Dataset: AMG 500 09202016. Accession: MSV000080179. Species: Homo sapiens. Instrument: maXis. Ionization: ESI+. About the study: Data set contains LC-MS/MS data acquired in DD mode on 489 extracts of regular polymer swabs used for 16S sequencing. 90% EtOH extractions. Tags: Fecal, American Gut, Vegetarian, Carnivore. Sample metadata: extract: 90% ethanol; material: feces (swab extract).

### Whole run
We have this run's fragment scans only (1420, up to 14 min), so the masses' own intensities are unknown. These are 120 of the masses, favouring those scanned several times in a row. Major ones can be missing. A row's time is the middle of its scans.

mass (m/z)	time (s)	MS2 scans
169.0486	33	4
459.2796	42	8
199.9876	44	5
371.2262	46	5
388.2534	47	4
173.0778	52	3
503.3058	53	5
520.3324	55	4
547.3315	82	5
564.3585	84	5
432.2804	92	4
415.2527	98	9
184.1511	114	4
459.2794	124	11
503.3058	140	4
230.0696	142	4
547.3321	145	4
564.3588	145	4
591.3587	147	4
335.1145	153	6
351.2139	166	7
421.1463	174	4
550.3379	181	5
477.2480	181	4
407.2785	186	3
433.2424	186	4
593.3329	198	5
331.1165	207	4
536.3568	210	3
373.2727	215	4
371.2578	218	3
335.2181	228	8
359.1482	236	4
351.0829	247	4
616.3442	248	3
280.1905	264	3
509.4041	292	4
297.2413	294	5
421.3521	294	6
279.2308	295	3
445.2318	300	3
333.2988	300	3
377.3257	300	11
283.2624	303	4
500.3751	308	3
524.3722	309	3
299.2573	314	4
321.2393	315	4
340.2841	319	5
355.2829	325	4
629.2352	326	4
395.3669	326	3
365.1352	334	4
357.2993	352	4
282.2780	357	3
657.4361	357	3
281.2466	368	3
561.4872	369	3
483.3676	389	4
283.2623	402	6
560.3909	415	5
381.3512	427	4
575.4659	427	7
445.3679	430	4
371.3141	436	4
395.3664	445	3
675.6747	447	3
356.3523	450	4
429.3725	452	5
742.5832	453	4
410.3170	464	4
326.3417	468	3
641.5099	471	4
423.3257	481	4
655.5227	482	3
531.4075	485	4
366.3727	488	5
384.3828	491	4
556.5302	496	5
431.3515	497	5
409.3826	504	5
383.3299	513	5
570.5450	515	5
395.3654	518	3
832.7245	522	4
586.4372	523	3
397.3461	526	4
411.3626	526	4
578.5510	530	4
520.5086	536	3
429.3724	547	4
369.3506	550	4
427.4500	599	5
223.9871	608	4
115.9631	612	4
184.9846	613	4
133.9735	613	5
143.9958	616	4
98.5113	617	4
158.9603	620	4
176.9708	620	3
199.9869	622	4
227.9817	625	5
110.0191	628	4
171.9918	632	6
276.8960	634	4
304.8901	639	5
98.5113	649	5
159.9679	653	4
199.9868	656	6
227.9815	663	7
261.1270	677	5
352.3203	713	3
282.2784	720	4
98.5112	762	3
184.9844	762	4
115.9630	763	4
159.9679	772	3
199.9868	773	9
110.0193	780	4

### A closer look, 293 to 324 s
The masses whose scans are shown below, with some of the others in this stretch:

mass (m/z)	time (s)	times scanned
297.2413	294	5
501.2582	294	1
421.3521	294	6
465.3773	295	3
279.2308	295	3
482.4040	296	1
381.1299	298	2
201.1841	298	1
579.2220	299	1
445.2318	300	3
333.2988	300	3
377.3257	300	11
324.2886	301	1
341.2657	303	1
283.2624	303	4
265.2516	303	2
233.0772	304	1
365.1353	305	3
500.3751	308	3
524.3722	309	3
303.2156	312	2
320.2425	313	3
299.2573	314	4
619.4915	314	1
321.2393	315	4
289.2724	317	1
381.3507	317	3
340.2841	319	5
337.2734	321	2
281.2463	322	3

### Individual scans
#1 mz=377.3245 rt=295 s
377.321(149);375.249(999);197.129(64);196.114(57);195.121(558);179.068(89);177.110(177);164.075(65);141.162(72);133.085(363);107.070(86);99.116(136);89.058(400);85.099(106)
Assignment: Ion C21H45O5+, likely [M+H]+ of C21H44O5; structure open. Class: Organooxygen compounds. A better scan would help confirm this.
Ranked candidates for C21H44O5 [M+H]+: 2-[2-[2-(2-tridecoxyethoxy)ethoxy]ethoxy]ethanol, CCCCCCCCCCCCCOCCOCCOCCOCCO, p=39%; 2-[2-[2-[2-(11-methyldodecoxy)ethoxy]ethoxy]ethoxy]ethanol, CC(C)CCCCCCCCCCOCCOCCOCCOCCO, p=4%; none of these, p=57%

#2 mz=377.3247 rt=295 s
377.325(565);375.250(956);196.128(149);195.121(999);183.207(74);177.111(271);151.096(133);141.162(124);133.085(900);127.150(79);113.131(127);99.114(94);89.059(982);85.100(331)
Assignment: Ion C21H45O5+, likely [M+H]+ of C21H44O5; structure open. Class: Organooxygen compounds.
Ranked candidates for C21H44O5 [M+H]+: 2-[2-[2-(2-tridecoxyethoxy)ethoxy]ethoxy]ethanol, CCCCCCCCCCCCCOCCOCCOCCOCCO, p=43%; 2-[2-[2-[2-(11-methyldodecoxy)ethoxy]ethoxy]ethoxy]ethanol, CC(C)CCCCCCCCCCOCCOCCOCCOCCO, p=5%; none of these, p=52%

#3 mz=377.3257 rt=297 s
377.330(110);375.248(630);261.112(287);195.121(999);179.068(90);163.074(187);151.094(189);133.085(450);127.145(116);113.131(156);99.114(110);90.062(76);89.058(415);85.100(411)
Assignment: Ion C21H45O5+, likely [M+H]+ of C21H44O5; structure open. Class: Organooxygen compounds.
Ranked candidates for C21H44O5 [M+H]+: 2-[2-[2-(2-tridecoxyethoxy)ethoxy]ethoxy]ethanol, CCCCCCCCCCCCCOCCOCCOCCOCCO, p=43%; 2-[2-[2-[2-(11-methyldodecoxy)ethoxy]ethoxy]ethoxy]ethanol, CC(C)CCCCCCCCCCOCCOCCOCCOCCO, p=5%; none of these, p=52%

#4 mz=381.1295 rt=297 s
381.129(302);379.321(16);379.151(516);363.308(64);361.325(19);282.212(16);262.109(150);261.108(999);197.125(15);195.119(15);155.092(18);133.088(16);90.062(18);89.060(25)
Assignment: Tentative composition C20H22NaO6+. Class: Benzene and substituted derivatives.

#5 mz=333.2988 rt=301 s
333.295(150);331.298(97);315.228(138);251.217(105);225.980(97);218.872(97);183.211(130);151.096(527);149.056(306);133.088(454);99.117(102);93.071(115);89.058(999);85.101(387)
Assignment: Tentative composition C19H41O4+. A better scan would help confirm this. Some main peaks are unassigned, so the spectrum may be mixed.

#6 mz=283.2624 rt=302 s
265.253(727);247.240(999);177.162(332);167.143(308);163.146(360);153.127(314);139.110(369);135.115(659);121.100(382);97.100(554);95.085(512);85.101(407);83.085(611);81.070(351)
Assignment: Composition C18H35O2+; not identified further.

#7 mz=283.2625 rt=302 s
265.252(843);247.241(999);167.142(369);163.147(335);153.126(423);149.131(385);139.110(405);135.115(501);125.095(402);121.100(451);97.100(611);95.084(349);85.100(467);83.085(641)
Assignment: Composition C18H35O2+; not identified further.

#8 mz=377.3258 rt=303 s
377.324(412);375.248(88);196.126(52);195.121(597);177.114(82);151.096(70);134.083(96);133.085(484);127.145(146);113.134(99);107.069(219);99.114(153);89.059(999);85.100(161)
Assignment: Ion C21H45O5+, likely [M+H]+ of C21H44O5; structure open.
Ranked candidates for C21H44O5 [M+H]+: 2-[2-[2-(2-tridecoxyethoxy)ethoxy]ethoxy]ethanol, CCCCCCCCCCCCCOCCOCCOCCOCCO, p=43%; 2-[2-[2-[2-(11-methyldodecoxy)ethoxy]ethoxy]ethoxy]ethanol, CC(C)CCCCCCCCCCOCCOCCOCCOCCO, p=5%; none of these, p=52%

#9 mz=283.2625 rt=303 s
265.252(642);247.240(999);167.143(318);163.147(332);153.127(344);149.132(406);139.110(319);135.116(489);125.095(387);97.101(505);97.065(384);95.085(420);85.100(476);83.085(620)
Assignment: Composition C18H35O2+; not identified further.

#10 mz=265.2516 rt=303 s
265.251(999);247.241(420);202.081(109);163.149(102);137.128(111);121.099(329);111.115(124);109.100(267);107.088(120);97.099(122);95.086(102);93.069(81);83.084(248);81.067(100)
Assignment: Composition C18H33O+; not identified further.

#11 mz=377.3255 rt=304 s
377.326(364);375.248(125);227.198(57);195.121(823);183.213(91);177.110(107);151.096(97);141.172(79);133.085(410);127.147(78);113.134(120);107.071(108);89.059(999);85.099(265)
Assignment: Ion C21H45O5+, likely [M+H]+ of C21H44O5; structure open. Class: Organooxygen compounds.
Ranked candidates for C21H44O5 [M+H]+: 2-[2-[2-(2-tridecoxyethoxy)ethoxy]ethoxy]ethanol, CCCCCCCCCCCCCOCCOCCOCCOCCO, p=43%; 2-[2-[2-[2-(11-methyldodecoxy)ethoxy]ethoxy]ethoxy]ethanol, CC(C)CCCCCCCCCCOCCOCCOCCOCCO, p=5%; none of these, p=52%

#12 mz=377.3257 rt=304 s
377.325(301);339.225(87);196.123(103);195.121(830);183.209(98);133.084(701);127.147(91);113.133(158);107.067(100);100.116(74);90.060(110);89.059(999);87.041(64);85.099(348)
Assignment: Ion C21H45O5+, likely [M+H]+ of C21H44O5; structure open. Class: Organooxygen compounds.
Ranked candidates for C21H44O5 [M+H]+: 2-[2-[2-(2-tridecoxyethoxy)ethoxy]ethoxy]ethanol, CCCCCCCCCCCCCOCCOCCOCCOCCO, p=43%; 2-[2-[2-[2-(11-methyldodecoxy)ethoxy]ethoxy]ethoxy]ethanol, CC(C)CCCCCCCCCCOCCOCCOCCOCCO, p=5%; none of these, p=52%

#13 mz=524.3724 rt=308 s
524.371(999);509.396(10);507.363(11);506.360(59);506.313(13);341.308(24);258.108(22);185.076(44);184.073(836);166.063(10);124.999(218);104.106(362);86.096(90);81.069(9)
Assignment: Lipid: LPC 18:0 (C26H54NO7P, [M+H]+).

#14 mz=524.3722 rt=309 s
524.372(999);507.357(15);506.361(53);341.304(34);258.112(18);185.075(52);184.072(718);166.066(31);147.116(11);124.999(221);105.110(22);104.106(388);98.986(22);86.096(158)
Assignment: [M+H]+ of LPC 18:0, C26H54NO7P (rule-based lipid annotation).

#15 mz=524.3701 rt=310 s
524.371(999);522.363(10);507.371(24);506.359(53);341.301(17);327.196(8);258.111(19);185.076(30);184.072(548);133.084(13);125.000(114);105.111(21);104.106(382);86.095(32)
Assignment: [M+H]+ of LPC 18:0, C26H54NO7P (rule-based lipid annotation).

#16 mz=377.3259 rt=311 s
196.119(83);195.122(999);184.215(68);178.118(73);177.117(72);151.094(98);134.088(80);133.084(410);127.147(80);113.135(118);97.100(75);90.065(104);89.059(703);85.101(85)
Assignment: Ion C21H45O5+, likely [M+H]+ of C21H44O5; structure open. Class: Organooxygen compounds.
Ranked candidates for C21H44O5 [M+H]+: 2-[2-[2-(2-tridecoxyethoxy)ethoxy]ethoxy]ethanol, CCCCCCCCCCCCCOCCOCCOCCOCCO, p=43%; 2-[2-[2-[2-(11-methyldodecoxy)ethoxy]ethoxy]ethoxy]ethanol, CC(C)CCCCCCCCCCOCCOCCOCCOCCO, p=5%; none of these, p=52%

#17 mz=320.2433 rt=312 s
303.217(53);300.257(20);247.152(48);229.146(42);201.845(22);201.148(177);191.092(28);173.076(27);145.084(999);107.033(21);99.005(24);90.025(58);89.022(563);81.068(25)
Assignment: Ion C16H34NO5+, likely [M+NH4]+ of C16H30O5; structure open.
Ranked candidates for C16H30O5 [M+NH4]+: butyl 2-(2-octoxy-2-oxoethoxy)acetate, CCCCCCCCOC(=O)COCC(=O)OCCCC, p=5%; dibutyl 2-butoxybutanedioate, CCCCOC(=O)CC(OCCCC)C(=O)OCCCC, p=5%; none of these, p=90%

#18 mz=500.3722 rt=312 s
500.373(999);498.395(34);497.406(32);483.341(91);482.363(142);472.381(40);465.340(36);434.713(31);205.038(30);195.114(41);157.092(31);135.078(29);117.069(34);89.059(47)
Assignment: Tentative composition C31H50NO4+.

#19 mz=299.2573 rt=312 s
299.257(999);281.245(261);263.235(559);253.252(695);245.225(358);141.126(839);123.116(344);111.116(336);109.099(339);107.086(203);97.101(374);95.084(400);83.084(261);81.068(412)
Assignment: Composition C18H35O3+; not identified further.

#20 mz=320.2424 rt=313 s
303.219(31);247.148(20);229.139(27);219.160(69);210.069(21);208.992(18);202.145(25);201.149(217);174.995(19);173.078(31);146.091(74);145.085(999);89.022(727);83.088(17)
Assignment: Composition C16H34NO5+; not identified further.

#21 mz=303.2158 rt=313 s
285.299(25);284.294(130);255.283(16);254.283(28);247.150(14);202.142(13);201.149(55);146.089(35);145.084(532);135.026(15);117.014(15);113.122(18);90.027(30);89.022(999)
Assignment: Elutes with scan 17, and the two masses fit one molecule, C16H30O5, as [M+NH4]+ there and [M+H]+ here. So this ion is probably C16H31O5+.

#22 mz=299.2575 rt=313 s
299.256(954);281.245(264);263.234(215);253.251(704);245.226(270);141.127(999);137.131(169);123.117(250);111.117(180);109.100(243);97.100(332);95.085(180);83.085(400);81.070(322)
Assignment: Composition C18H35O3+; not identified further.

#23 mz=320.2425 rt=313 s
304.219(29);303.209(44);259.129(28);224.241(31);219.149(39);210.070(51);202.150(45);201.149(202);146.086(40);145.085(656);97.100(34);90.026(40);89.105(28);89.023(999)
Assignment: Composition C16H34NO5+; not identified further.

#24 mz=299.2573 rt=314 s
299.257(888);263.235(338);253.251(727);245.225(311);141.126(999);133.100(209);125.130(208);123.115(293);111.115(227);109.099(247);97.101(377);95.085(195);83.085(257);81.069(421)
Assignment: Composition C18H35O3+; not identified further.

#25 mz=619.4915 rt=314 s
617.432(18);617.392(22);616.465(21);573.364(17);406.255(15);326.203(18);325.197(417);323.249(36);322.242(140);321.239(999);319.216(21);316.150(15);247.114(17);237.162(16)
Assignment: Tentative composition C36H68NaO6+.

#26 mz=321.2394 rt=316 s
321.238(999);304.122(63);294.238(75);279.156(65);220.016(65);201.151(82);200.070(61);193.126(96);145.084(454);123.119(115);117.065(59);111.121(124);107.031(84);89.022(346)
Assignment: Composition C18H34NaO3+; not identified further. This ion alone may not settle the call.

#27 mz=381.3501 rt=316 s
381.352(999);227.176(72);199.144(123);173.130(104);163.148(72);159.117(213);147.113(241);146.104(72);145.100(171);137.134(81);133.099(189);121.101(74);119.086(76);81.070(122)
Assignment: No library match. No confident formula. Fragments with one fitting formula: 145.100 C11H13+, 81.070 C6H9+.

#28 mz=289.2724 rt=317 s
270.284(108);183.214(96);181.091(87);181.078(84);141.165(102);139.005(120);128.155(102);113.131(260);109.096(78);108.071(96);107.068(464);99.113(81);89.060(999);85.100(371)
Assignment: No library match. No confident formula. Fragments with one fitting formula: 113.131 C8H17+, 89.060 C4H9O2+, 85.100 C6H13+. Often a marker: 89.060 (polyethylene glycol unit); isomers are possible.

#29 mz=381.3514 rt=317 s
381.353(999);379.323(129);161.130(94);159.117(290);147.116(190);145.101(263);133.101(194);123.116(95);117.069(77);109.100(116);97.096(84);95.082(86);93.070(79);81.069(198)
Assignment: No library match. No confident formula. Fragments with one fitting formula: 147.116 C11H15+, 145.101 C11H13+, 133.101 C10H13+, 109.100 C8H13+, 81.069 C6H9+.

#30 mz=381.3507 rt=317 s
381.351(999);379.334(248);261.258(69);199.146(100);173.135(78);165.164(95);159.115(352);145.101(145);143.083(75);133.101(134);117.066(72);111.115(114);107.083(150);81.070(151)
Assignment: Tentative composition C28H45+.

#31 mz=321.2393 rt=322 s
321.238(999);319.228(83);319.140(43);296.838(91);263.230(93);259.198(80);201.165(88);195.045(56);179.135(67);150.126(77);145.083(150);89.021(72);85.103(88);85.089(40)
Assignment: Composition C18H34NaO3+; not identified further. This ion alone may not settle the call.

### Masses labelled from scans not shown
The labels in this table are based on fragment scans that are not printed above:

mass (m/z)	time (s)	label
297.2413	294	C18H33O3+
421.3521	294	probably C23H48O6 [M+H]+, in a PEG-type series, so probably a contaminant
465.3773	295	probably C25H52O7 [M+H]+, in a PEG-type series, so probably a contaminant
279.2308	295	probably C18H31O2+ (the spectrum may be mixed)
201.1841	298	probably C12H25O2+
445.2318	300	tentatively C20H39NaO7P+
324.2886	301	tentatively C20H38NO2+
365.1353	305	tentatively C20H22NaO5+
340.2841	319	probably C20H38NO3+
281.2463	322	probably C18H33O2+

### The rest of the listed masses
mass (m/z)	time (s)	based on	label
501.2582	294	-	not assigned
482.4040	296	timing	probably [M+NH4]+ of the molecule that gives 465.3773 (C25H52O7), in a PEG-type series, so probably a contaminant
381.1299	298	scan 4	tentatively C20H22NaO6+
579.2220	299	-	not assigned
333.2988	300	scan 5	tentatively C19H41O4+ (the spectrum may be mixed), in a PEG-type series, so probably a contaminant
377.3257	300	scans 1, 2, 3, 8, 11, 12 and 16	probably C21H44O5 [M+H]+, in a PEG-type series, so probably a contaminant
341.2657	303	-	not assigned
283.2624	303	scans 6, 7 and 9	C18H35O2+
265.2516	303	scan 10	C18H33O+
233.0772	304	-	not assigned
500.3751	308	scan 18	tentatively C31H50NO4+
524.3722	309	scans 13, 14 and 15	LPC 18:0, C26H54NO7P [M+H]+
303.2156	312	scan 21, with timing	probably [M+H]+ of the molecule that gives 320.2425 (C16H30O5)
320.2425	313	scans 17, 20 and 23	probably C16H30O5 [M+NH4]+
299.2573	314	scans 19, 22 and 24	C18H35O3+
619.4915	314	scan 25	tentatively C36H68NaO6+
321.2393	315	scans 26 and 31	probably C18H34NaO3+
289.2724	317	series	likely a PEG-type polymer or detergent, one of a series 44.026 Da apart in neutral mass
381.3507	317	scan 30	tentatively C28H45+
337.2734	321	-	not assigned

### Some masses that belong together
- At 295 s, 2 masses probably come from one molecule, C25H52O7, in a PEG-type series, so probably a contaminant: 465.3773 [M+H]+ and 482.4040 [M+NH4]+.
- At 313 s, 2 masses probably come from one molecule, C16H30O5: 320.2425 [M+NH4]+ and 303.2156 [M+H]+.